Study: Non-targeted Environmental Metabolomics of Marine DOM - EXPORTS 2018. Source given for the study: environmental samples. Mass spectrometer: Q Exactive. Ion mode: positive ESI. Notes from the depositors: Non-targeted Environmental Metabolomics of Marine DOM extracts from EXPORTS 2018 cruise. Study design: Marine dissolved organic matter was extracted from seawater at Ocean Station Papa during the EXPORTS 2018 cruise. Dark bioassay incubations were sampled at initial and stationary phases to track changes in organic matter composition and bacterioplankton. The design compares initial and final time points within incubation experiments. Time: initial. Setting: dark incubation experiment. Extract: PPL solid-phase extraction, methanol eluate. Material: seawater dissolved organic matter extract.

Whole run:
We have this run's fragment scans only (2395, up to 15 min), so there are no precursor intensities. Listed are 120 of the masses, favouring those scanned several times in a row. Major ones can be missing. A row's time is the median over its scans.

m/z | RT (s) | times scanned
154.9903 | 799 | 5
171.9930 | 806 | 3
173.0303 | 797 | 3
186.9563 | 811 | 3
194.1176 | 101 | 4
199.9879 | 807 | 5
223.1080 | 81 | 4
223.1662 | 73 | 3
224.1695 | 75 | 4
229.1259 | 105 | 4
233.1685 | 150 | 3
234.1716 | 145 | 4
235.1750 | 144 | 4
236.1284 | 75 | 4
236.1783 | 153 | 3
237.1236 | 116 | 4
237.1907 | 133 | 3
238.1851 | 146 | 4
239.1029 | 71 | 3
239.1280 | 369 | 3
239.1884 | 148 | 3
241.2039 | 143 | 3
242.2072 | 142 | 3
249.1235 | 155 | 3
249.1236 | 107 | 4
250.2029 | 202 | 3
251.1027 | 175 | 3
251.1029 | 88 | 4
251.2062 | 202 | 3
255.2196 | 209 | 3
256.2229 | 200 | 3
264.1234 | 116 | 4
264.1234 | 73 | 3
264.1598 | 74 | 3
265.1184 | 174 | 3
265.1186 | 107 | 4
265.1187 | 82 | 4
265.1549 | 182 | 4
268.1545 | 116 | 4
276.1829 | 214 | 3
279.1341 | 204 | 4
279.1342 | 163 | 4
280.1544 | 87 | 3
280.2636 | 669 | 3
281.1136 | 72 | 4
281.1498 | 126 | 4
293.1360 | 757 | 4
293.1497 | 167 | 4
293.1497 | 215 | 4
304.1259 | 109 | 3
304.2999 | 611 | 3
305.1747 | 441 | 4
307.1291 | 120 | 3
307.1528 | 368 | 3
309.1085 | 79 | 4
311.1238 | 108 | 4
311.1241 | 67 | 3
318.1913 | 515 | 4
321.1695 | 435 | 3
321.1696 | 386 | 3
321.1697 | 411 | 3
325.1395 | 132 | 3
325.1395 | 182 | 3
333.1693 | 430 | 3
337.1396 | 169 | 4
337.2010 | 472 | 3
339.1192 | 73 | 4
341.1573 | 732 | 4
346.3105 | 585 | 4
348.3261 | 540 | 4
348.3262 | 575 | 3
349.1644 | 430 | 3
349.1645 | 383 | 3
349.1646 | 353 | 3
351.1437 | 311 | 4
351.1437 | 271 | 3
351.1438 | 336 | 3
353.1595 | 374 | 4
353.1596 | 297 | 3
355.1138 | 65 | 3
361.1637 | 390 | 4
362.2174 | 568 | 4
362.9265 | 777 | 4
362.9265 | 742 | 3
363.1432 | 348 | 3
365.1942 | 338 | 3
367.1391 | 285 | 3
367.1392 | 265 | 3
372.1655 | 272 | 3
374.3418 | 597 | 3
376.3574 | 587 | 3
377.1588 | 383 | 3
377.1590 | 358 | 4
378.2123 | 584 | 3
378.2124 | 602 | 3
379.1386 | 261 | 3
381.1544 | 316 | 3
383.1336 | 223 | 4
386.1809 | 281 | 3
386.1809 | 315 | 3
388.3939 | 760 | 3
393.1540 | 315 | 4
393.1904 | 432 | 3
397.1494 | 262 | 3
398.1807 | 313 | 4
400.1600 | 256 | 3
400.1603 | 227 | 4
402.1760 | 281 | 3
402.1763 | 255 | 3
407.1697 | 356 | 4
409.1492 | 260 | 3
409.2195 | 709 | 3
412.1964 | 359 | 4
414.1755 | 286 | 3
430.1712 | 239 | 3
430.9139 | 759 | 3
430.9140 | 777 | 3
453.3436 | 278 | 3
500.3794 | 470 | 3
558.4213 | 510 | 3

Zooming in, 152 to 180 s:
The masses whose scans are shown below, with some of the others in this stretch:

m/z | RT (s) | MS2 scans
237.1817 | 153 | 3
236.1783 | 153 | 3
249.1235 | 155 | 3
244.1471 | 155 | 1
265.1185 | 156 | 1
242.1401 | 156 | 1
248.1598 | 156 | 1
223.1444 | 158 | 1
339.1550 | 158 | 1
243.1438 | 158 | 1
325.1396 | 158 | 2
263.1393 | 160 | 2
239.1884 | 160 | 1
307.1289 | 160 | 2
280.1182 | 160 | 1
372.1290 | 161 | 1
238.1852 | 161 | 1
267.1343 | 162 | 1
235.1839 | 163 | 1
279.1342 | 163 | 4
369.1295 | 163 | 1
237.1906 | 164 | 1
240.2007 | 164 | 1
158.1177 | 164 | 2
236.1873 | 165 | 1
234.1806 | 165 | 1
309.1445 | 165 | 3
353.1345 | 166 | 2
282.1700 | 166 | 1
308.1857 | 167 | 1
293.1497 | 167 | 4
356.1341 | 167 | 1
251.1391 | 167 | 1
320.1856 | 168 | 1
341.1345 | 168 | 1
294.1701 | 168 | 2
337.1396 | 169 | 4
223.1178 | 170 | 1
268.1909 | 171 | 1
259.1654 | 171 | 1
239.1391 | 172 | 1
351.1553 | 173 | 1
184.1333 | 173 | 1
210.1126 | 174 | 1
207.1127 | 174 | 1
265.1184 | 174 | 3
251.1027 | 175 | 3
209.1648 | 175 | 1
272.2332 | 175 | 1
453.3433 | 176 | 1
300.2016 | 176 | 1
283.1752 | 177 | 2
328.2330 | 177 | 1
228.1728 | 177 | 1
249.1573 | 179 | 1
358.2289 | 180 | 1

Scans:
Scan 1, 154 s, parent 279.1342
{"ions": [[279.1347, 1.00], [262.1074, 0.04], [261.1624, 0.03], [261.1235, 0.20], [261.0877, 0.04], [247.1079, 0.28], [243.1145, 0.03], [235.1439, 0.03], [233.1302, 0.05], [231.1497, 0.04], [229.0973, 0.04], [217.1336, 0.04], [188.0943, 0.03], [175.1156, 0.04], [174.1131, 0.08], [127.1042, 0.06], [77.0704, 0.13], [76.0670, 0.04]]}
Best ion formula, uncertain: C14H19N2O4+.
Peaks:
279.1347 C14H19N2O4+ (precursor)
262.1074 C14H16NO4+ loss of NH3
261.1235 C14H17N2O3+ loss of H2O
247.1079 C13H15N2O3+ loss of CH4O
235.1439 C13H19N2O2+ loss of CO2
229.0973 C13H13N2O2+
217.1336 C13H17N2O+ loss of CH2O3
188.0943 C11H12N2O+•
174.1131 C8H16NO3+ loss of C6H3NO
77.0704 C2H9N2O+

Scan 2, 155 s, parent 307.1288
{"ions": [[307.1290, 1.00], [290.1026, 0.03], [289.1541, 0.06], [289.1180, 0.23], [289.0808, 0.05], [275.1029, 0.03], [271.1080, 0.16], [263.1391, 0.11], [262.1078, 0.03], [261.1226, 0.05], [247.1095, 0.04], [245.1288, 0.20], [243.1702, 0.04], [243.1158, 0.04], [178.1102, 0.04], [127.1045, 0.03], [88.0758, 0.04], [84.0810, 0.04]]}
Composition C15H19N2O5+; not identified further. Possibly formed in the source.
Peaks:
307.1290 C15H19N2O5+ (precursor)
290.1026 C15H16NO5+ loss of NH3
289.1180 C15H17N2O4+ loss of H2O
275.1029 C14H15N2O4+ loss of CH4O
271.1080 C15H15N2O3+ loss of 2 H2O
263.1391 C14H19N2O3+ loss of CO2
262.1078 C14H16NO4+ loss of CH3NO
261.1226 C14H17N2O3+ loss of CH2O2
245.1288 C14H17N2O2+ loss of CH2O3
178.1102 C10H14N2O+•
88.0758 C4H10NO+
84.0810 C5H10N+

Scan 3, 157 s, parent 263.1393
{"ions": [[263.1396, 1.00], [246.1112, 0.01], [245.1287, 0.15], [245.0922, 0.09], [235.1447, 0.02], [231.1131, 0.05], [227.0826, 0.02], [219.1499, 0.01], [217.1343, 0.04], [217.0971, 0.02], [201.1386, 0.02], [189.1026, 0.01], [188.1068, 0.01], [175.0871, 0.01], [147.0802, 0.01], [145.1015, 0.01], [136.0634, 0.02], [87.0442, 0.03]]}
Composition C14H19N2O3+; not identified further. Possibly formed in the source.
Peaks:
263.1396 C14H19N2O3+ (precursor)
245.1287 C14H17N2O2+ loss of H2O
235.1447 C13H19N2O2+ loss of CO
231.1131 C13H15N2O2+ loss of CH4O
219.1499 C13H19N2O+ loss of CO2
217.1343 C13H17N2O+ loss of CH2O2
217.0971 C12H13N2O2+ loss of C2H6O
201.1386 C13H17N2+ loss of CH2O3
189.1026 C11H13N2O+ loss of C3H6O2
188.1068 C12H14NO+ loss of C2H5NO2
175.0871 C10H11N2O+ loss of C4H8O2
147.0802 C10H11O+ loss of C4H8N2O2
145.1015 C11H13+ loss of C3H6N2O3
136.0634 C7H8N2O+•
87.0442 C4H7O2+ loss of C10H12N2O

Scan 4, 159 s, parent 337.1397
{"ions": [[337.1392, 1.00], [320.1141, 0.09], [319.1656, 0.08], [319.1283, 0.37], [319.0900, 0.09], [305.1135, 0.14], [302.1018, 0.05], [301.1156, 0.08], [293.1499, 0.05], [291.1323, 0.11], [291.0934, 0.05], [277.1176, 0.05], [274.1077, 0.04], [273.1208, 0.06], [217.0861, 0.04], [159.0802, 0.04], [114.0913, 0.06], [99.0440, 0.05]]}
Best ion formula, uncertain: C16H21N2O6+.
Peaks:
337.1392 C16H21N2O6+ (precursor)
320.1141 C16H18NO6+ loss of NH3
319.1283 C16H19N2O5+ loss of H2O
305.1135 C15H17N2O5+ loss of CH4O
302.1018 C16H16NO5+ loss of H2O + NH3
293.1499 C15H21N2O4+ loss of CO2
277.1176 C14H17N2O4+ loss of C2H4O2
274.1077 C15H16NO4+ loss of CH5NO2
273.1208 C12H19NO6+•
217.0861 C13H13O3+ loss of C3H8N2O3
159.0802 C11H11O+ loss of C5H10N2O5
114.0913 C6H12NO+
99.0440 C5H7O2+

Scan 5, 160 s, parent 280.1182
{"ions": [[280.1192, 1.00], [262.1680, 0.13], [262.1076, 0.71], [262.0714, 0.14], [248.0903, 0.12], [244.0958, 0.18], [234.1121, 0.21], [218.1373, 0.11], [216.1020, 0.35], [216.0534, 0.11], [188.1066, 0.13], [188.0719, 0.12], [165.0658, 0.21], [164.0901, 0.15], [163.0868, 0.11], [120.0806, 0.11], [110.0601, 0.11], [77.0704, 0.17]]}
Composition C14H18NO5+; not identified further.

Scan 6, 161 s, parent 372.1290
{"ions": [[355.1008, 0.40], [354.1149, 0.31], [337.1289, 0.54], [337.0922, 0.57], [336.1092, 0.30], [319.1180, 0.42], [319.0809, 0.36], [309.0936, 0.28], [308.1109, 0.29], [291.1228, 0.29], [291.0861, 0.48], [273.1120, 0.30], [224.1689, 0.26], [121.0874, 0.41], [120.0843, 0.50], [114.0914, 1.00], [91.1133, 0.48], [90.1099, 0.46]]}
Composition C16H22NO9+; not identified further.

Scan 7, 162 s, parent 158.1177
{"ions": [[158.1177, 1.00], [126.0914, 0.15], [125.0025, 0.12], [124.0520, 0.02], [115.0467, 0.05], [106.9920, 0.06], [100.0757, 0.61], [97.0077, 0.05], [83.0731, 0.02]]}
Composition C8H16NO2+; not identified further.
Peaks:
158.1177 C8H16NO2+ (precursor)
126.0914 C7H12NO+ loss of CH4O
100.0757 C5H10NO+ loss of C3H6O

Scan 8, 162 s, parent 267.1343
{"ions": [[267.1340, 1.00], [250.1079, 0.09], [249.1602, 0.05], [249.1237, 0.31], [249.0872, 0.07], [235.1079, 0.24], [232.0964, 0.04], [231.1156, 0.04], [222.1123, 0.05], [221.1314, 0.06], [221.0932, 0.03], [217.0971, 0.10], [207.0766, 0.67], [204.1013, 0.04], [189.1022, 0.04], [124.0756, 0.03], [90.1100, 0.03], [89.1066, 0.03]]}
Composition C13H19N2O4+; not identified further.
Peaks:
267.1340 C13H19N2O4+ (precursor)
250.1079 C13H16NO4+ loss of NH3
249.1237 C13H17N2O3+ loss of H2O
235.1079 C12H15N2O3+ loss of CH4O
232.0964 C13H14NO3+ loss of H2O + NH3
222.1123 C12H16NO3+ loss of CH3NO
217.0971 C12H13N2O2+
207.0766 C10H11N2O3+ loss of C3H8O
204.1013 C12H14NO2+ loss of CH5NO2
189.1022 C11H13N2O+ loss of C2H6O3
124.0756 C7H10NO+ loss of C6H9NO3
89.1066 C4H13N2+ loss of C9H6O4

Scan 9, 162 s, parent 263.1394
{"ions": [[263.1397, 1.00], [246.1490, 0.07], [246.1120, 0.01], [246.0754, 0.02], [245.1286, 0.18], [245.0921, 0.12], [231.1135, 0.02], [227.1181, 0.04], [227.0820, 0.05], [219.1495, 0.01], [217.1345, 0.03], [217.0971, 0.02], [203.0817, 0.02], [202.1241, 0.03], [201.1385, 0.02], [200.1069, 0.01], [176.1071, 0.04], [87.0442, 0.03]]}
Best ion formula, uncertain: C14H19N2O3+.
Peaks:
263.1397 C14H19N2O3+ (precursor)
246.1120 C14H16NO3+ loss of NH3
245.1286 C14H17N2O2+ loss of H2O
231.1135 C13H15N2O2+ loss of CH4O
227.1181 C14H15N2O+ loss of 2 H2O
219.1495 C13H19N2O+ loss of CO2
217.1345 C13H17N2O+ loss of CH2O2
217.0971 C12H13N2O2+ loss of C2H6O
203.0817 C11H11N2O2+ loss of C3H8O
201.1385 C13H17N2+ loss of CH2O3
200.1069 C13H14NO+ loss of CH5NO2
176.1071 C11H14NO+ loss of C3H5NO2
87.0442 C4H7O2+ loss of C10H12N2O

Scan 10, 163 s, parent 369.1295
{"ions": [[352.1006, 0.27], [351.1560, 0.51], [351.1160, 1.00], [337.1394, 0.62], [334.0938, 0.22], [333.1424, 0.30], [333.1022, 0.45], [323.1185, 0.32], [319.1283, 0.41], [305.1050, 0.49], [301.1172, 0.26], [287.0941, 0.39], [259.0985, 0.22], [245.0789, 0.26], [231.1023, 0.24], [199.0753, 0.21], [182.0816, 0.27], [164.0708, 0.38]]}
Composition C16H21N2O8+; not identified further. This scan alone may not settle the call.

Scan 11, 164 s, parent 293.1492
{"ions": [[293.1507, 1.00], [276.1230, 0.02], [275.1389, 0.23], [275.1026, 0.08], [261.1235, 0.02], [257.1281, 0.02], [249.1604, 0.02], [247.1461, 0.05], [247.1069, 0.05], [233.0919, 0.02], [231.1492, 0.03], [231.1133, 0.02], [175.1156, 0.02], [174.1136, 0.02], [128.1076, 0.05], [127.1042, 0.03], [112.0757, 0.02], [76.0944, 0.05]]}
Composition C15H21N2O4+; not identified further.
Peaks:
293.1507 C15H21N2O4+ (precursor)
276.1230 C15H18NO4+ loss of NH3
275.1389 C15H19N2O3+ loss of H2O
261.1235 C14H17N2O3+ loss of CH4O
257.1281 C15H17N2O2+ loss of 2 H2O
249.1604 C14H21N2O2+ loss of CO2
247.1069 C13H15N2O3+ loss of C2H6O
233.0919 C12H13N2O3+ loss of C3H8O
231.1492 C14H19N2O+ loss of CH2O3
231.1133 C13H15N2O2+ loss of C2H6O2
128.1076 C7H14NO+ loss of C8H7NO3
112.0757 C6H10NO+ loss of C9H11NO3

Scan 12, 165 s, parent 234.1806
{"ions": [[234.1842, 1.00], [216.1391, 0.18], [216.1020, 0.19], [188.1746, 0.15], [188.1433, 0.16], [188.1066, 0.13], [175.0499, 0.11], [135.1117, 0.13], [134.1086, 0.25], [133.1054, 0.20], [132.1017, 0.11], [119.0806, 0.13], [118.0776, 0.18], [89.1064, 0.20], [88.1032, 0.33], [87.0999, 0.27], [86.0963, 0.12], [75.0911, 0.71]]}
Losses from the precursor: CH2O2 to 188.1746. Small ions: 132.1017 C6H14NO2+, 86.0963 C5H12N+.

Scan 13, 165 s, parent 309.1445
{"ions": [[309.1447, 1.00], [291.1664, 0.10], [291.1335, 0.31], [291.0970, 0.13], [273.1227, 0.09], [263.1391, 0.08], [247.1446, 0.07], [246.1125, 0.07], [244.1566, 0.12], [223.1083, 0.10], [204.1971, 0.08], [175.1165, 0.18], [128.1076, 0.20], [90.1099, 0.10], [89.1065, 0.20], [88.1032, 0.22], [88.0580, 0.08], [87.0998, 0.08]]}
Ion C15H21N2O5+, likely [M+H]+ of C15H20N2O5; structure open.
Peaks:
309.1447 C15H21N2O5+ (precursor)
291.1335 C15H19N2O4+ loss of H2O
273.1227 C15H17N2O3+ loss of 2 H2O
263.1391 C14H19N2O3+ loss of CH2O2
247.1446 C14H19N2O2+ loss of CH2O3
246.1125 C14H16NO3+ loss of CH5NO2
223.1083 C11H15N2O3+ loss of C4H6O2
128.1076 C7H14NO+ loss of C8H7NO4
89.1065 C4H13N2+

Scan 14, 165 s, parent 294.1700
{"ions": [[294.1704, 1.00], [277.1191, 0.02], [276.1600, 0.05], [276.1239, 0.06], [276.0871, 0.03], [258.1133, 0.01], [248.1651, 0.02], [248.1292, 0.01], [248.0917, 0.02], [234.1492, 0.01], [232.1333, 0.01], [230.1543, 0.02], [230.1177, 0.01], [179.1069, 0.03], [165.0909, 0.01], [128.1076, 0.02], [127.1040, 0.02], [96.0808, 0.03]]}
Composition C16H24NO4+; not identified further.
Peaks:
294.1704 C16H24NO4+ (precursor)
276.1600 C16H22NO3+ loss of H2O
248.1651 C15H22NO2+ loss of CH2O2
248.1292 C14H18NO3+ loss of C2H6O
234.1492 C14H20NO2+ loss of C2H4O2
232.1333 C14H18NO2+ loss of C2H6O2
230.1543 C15H20NO+ loss of CH2O2 + H2O
230.1177 C14H16NO2+
179.1069 C11H15O2+ loss of C5H9NO2
165.0909 C10H13O2+ loss of C6H11NO2
128.1076 C7H14NO+ loss of C9H10O3
96.0808 C6H10N+ loss of C10H14O4

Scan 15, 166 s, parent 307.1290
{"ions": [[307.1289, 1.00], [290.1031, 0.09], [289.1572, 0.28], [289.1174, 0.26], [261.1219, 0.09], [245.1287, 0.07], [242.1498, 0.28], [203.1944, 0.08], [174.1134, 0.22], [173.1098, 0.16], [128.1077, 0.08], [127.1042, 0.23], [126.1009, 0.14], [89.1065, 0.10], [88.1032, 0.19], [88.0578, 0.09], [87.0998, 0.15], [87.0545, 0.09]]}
Composition C15H19N2O5+; not identified further. This scan alone may not settle the call.

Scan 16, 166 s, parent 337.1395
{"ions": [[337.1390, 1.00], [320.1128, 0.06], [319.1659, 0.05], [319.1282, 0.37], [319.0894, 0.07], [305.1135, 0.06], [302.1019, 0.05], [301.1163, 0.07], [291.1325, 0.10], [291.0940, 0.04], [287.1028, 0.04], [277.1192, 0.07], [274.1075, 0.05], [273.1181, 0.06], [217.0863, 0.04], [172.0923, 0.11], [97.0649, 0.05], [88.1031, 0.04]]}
Best ion formula, uncertain: C16H21N2O6+.
Peaks:
337.1390 C16H21N2O6+ (precursor)
320.1128 C16H18NO6+ loss of NH3
319.1282 C16H19N2O5+ loss of H2O
305.1135 C15H17N2O5+ loss of CH4O
302.1019 C16H16NO5+ loss of H2O + NH3
287.1028 C15H15N2O4+
277.1192 C14H17N2O4+ loss of C2H4O2
274.1075 C15H16NO4+ loss of CH5NO2
217.0863 C13H13O3+ loss of C3H8N2O3
97.0649 C6H9O+

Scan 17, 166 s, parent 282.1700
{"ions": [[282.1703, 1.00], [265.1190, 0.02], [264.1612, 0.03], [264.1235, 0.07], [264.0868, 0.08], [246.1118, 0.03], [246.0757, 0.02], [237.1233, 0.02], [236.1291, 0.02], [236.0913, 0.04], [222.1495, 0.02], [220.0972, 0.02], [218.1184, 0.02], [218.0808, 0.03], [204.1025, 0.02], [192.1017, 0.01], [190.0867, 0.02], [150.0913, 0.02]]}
Ion C15H24NO4+, likely [M+H]+ of C15H23NO4; structure open.

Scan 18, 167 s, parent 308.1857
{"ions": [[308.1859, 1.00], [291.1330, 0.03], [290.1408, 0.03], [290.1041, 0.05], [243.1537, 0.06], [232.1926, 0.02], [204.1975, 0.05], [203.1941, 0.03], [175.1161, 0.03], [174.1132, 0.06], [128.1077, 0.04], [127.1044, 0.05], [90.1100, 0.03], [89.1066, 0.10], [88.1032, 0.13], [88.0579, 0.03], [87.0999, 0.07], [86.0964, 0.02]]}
Best ion formula, uncertain: C17H26NO4+.

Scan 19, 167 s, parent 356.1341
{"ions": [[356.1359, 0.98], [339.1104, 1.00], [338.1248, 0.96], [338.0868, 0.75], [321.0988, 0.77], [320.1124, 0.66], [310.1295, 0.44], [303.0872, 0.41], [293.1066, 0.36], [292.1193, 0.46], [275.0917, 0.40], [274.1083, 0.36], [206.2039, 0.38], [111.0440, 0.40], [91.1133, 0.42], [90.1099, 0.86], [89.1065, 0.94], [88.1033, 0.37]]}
Best ion formula, uncertain: C16H22NO8+.

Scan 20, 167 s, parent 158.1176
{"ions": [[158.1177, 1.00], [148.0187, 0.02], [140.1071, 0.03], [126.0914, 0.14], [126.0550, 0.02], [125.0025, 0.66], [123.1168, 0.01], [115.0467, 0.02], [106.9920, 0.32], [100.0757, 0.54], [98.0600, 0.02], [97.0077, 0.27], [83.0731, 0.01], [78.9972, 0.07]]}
Composition C8H16NO2+; not identified further.

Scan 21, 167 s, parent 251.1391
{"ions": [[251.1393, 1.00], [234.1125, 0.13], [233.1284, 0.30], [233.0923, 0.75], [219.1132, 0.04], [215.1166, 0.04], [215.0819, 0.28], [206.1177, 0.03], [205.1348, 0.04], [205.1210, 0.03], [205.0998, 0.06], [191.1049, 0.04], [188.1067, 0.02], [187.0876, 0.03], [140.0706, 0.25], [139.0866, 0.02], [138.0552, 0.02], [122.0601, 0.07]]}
Ion C13H19N2O3+, likely [M+H]+ of C13H18N2O3; structure open.

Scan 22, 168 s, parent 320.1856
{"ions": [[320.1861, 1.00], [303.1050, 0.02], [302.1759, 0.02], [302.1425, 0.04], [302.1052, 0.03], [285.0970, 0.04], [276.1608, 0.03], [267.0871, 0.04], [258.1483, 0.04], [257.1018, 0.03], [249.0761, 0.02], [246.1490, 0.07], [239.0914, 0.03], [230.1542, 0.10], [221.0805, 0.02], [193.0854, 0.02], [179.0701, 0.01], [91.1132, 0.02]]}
Composition C18H26NO4+; not identified further.
Peaks:
320.1861 C18H26NO4+ (precursor)
302.1759 C18H24NO3+ loss of H2O
258.1483 C16H20NO2+ loss of C2H6O2
246.1490 C15H20NO2+ loss of C3H6O2
230.1542 C15H20NO+ loss of C3H6O3
221.0805 C12H13O4+ loss of C6H13N
193.0854 C11H13O3+ loss of C7H13NO
179.0701 C10H11O3+ loss of C8H15NO

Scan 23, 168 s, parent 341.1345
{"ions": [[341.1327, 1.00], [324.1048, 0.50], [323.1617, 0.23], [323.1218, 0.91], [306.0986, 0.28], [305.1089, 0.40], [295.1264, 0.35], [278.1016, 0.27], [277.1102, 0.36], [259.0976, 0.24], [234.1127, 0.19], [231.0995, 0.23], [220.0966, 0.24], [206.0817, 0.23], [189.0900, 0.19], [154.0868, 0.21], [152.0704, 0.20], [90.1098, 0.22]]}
Best ion formula, uncertain: C15H21N2O7+. This scan alone may not settle the call.
Peaks:
341.1327 C15H21N2O7+ (precursor)
278.1016 C14H16NO5+ loss of CH5NO2
234.1127 C13H16NO3+ loss of C2H5NO4
220.0966 C12H14NO3+ loss of C3H7NO4
206.0817 C11H12NO3+ loss of C4H9NO4
154.0868 C8H12NO2+ loss of C7H9NO5
152.0704 C8H10NO2+ loss of C7H11NO5

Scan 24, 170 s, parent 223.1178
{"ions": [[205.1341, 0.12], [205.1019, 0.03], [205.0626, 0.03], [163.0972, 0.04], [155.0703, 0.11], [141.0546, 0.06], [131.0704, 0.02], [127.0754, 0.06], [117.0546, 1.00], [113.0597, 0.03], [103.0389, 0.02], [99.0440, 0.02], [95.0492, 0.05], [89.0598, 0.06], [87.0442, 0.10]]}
Ion C9H19O6+, likely [M+H]+ of C9H18O6; structure open.
Peaks:
155.0703 C8H11O3+
141.0546 C7H9O3+
127.0754 C7H11O2+
117.0546 C5H9O3+ loss of C4H10O3
95.0492 C6H7O+
89.0598 C4H9O2+ loss of C5H10O4
87.0442 C4H7O2+ loss of C5H12O4

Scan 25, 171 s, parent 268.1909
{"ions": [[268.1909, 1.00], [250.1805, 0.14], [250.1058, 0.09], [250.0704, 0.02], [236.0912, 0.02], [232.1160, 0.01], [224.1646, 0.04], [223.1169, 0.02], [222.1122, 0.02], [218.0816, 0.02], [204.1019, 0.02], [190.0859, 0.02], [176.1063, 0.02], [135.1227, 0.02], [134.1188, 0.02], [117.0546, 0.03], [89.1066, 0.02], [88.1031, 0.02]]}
Composition C15H26NO3+; not identified further.

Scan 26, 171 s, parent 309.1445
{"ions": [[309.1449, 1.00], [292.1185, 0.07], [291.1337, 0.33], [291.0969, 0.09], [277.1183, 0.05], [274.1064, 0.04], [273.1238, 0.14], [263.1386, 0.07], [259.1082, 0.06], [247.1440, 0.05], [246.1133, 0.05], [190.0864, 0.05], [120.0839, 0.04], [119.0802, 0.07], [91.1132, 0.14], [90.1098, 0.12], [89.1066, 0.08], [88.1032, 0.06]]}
Ion C15H21N2O5+, likely [M+H]+ of C15H20N2O5; structure open.
Peaks:
309.1449 C15H21N2O5+ (precursor)
292.1185 C15H18NO5+ loss of NH3
291.1337 C15H19N2O4+ loss of H2O
277.1183 C14H17N2O4+ loss of CH4O
273.1238 C15H17N2O3+ loss of 2 H2O
263.1386 C14H19N2O3+ loss of CH2O2
259.1082 C14H15N2O3+
247.1440 C14H19N2O2+ loss of CH2O3
246.1133 C14H16NO3+ loss of CH5NO2
190.0864 C11H12NO2+ loss of C4H9NO3
89.1066 C4H13N2+

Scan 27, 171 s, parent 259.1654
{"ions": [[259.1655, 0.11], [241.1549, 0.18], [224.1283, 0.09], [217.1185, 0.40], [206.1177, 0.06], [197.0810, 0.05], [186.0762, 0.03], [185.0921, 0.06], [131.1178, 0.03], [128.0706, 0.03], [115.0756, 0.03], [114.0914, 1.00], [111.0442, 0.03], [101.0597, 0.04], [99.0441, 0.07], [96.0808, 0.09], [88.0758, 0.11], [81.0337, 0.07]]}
Ion C12H23N2O4+, likely [M+H]+ of C12H22N2O4; structure open.
Peaks:
259.1655 C12H23N2O4+ (precursor)
241.1549 C12H21N2O3+ loss of H2O
224.1283 C12H18NO3+ loss of H2O + NH3
217.1185 C9H17N2O4+ loss of C3H6
206.1177 C12H16NO2+ loss of 2 H2O + NH3
185.0921 C8H13N2O3+ loss of C4H10O
114.0914 C6H12NO+ loss of C6H11NO3
101.0597 C5H9O2+ loss of C7H14N2O2
99.0441 C5H7O2+ loss of C7H16N2O2
96.0808 C6H10N+ loss of C6H13NO4
88.0758 C4H10NO+ loss of C8H13NO3
81.0337 C5H5O+ loss of C7H18N2O3

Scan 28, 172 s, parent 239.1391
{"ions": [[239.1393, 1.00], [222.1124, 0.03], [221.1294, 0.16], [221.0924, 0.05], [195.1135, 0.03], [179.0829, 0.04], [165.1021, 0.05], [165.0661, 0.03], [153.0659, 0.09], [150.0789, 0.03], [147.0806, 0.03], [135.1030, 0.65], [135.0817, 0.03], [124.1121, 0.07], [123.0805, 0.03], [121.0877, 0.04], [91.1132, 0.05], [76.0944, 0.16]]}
Best ion formula, uncertain: C12H19N2O3+.

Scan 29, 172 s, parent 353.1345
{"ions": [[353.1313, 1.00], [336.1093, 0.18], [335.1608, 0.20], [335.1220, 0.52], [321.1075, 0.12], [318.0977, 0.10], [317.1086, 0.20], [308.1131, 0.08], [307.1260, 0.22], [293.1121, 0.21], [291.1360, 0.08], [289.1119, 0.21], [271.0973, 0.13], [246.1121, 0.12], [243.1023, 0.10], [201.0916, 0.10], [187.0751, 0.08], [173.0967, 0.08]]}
Losses from the precursor: CH4O to 321.1075, H2O + NH3 to 318.0977, CH3NO to 308.1131.

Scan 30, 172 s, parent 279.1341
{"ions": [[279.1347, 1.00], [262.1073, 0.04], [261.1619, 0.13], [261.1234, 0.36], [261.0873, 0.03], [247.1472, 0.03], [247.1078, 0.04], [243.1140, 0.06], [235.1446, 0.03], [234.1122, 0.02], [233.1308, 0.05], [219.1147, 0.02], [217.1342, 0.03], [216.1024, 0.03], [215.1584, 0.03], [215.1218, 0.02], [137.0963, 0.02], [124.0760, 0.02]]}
Composition C14H19N2O4+; not identified further.
Peaks:
279.1347 C14H19N2O4+ (precursor)
262.1073 C14H16NO4+ loss of NH3
261.1234 C14H17N2O3+ loss of H2O
247.1078 C13H15N2O3+ loss of CH4O
235.1446 C13H19N2O2+ loss of CO2
234.1122 C13H16NO3+ loss of CH3NO
217.1342 C13H17N2O+ loss of CH2O3
216.1024 C13H14NO2+ loss of CH5NO2
137.0963 C9H13O+ loss of C5H6N2O3
124.0760 C7H10NO+ loss of C7H9NO3

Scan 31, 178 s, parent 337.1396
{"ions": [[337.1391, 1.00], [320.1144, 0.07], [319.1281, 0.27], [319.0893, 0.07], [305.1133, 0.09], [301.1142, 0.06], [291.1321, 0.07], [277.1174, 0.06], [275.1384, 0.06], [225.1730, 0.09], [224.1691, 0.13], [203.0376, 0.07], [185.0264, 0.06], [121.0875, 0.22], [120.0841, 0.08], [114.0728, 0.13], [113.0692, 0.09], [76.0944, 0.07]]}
Best ion formula, uncertain: C16H21N2O6+. This scan alone may not settle the call.

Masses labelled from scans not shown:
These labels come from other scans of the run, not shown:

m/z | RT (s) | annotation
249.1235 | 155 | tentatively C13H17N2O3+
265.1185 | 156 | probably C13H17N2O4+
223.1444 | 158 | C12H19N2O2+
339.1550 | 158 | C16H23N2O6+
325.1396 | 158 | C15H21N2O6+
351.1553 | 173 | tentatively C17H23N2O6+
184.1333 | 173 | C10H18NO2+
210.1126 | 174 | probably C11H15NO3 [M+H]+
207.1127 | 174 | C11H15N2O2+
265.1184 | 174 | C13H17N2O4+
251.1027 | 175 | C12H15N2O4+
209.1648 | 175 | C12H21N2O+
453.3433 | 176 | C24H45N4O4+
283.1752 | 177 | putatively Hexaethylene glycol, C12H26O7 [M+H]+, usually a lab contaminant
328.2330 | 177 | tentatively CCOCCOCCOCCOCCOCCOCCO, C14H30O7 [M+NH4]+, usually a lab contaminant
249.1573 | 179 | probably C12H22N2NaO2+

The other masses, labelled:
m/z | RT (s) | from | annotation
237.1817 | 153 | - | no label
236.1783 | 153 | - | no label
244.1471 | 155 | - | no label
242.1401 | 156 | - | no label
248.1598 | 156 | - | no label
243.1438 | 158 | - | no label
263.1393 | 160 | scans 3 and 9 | C14H19N2O3+
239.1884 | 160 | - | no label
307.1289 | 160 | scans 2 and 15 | C15H19N2O5+
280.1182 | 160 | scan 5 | probably C14H18NO5+
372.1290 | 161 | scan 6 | probably C16H22NO9+
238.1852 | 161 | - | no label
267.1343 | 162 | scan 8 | C13H19N2O4+
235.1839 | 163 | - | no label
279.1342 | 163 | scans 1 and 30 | tentatively C14H19N2O4+
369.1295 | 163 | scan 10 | probably C16H21N2O8+
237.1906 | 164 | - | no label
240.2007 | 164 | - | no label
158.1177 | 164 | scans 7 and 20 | C8H16NO2+
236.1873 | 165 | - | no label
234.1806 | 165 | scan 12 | no label
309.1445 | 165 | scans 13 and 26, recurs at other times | probably C15H20N2O5 [M+H]+ (perhaps background, or a peak's tail)
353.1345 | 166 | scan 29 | no label
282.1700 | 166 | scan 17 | probably C15H23NO4 [M+H]+
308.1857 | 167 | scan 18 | tentatively C17H26NO4+
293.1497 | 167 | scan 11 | C15H21N2O4+
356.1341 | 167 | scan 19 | tentatively C16H22NO8+
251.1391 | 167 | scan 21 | probably C13H18N2O3 [M+H]+
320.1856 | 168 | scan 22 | C18H26NO4+
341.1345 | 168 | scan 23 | tentatively C15H21N2O7+
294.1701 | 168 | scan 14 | C16H24NO4+
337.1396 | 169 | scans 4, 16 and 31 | tentatively C16H21N2O6+
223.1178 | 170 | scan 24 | probably C9H18O6 [M+H]+
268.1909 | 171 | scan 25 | probably C15H26NO3+
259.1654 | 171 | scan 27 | probably C12H22N2O4 [M+H]+
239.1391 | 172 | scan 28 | tentatively C12H19N2O3+
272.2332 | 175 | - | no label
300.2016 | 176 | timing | probably [M+NH4]+ of the molecule that gives 283.1752 (putatively Hexaethylene glycol), usually a lab contaminant
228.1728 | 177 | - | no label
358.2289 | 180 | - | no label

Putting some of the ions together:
- At 177 s, 2 masses probably come from one molecule, putatively Hexaethylene glycol (C12H26O7), usually a lab contaminant: 283.1752 [M+H]+ and 300.2016 [M+NH4]+.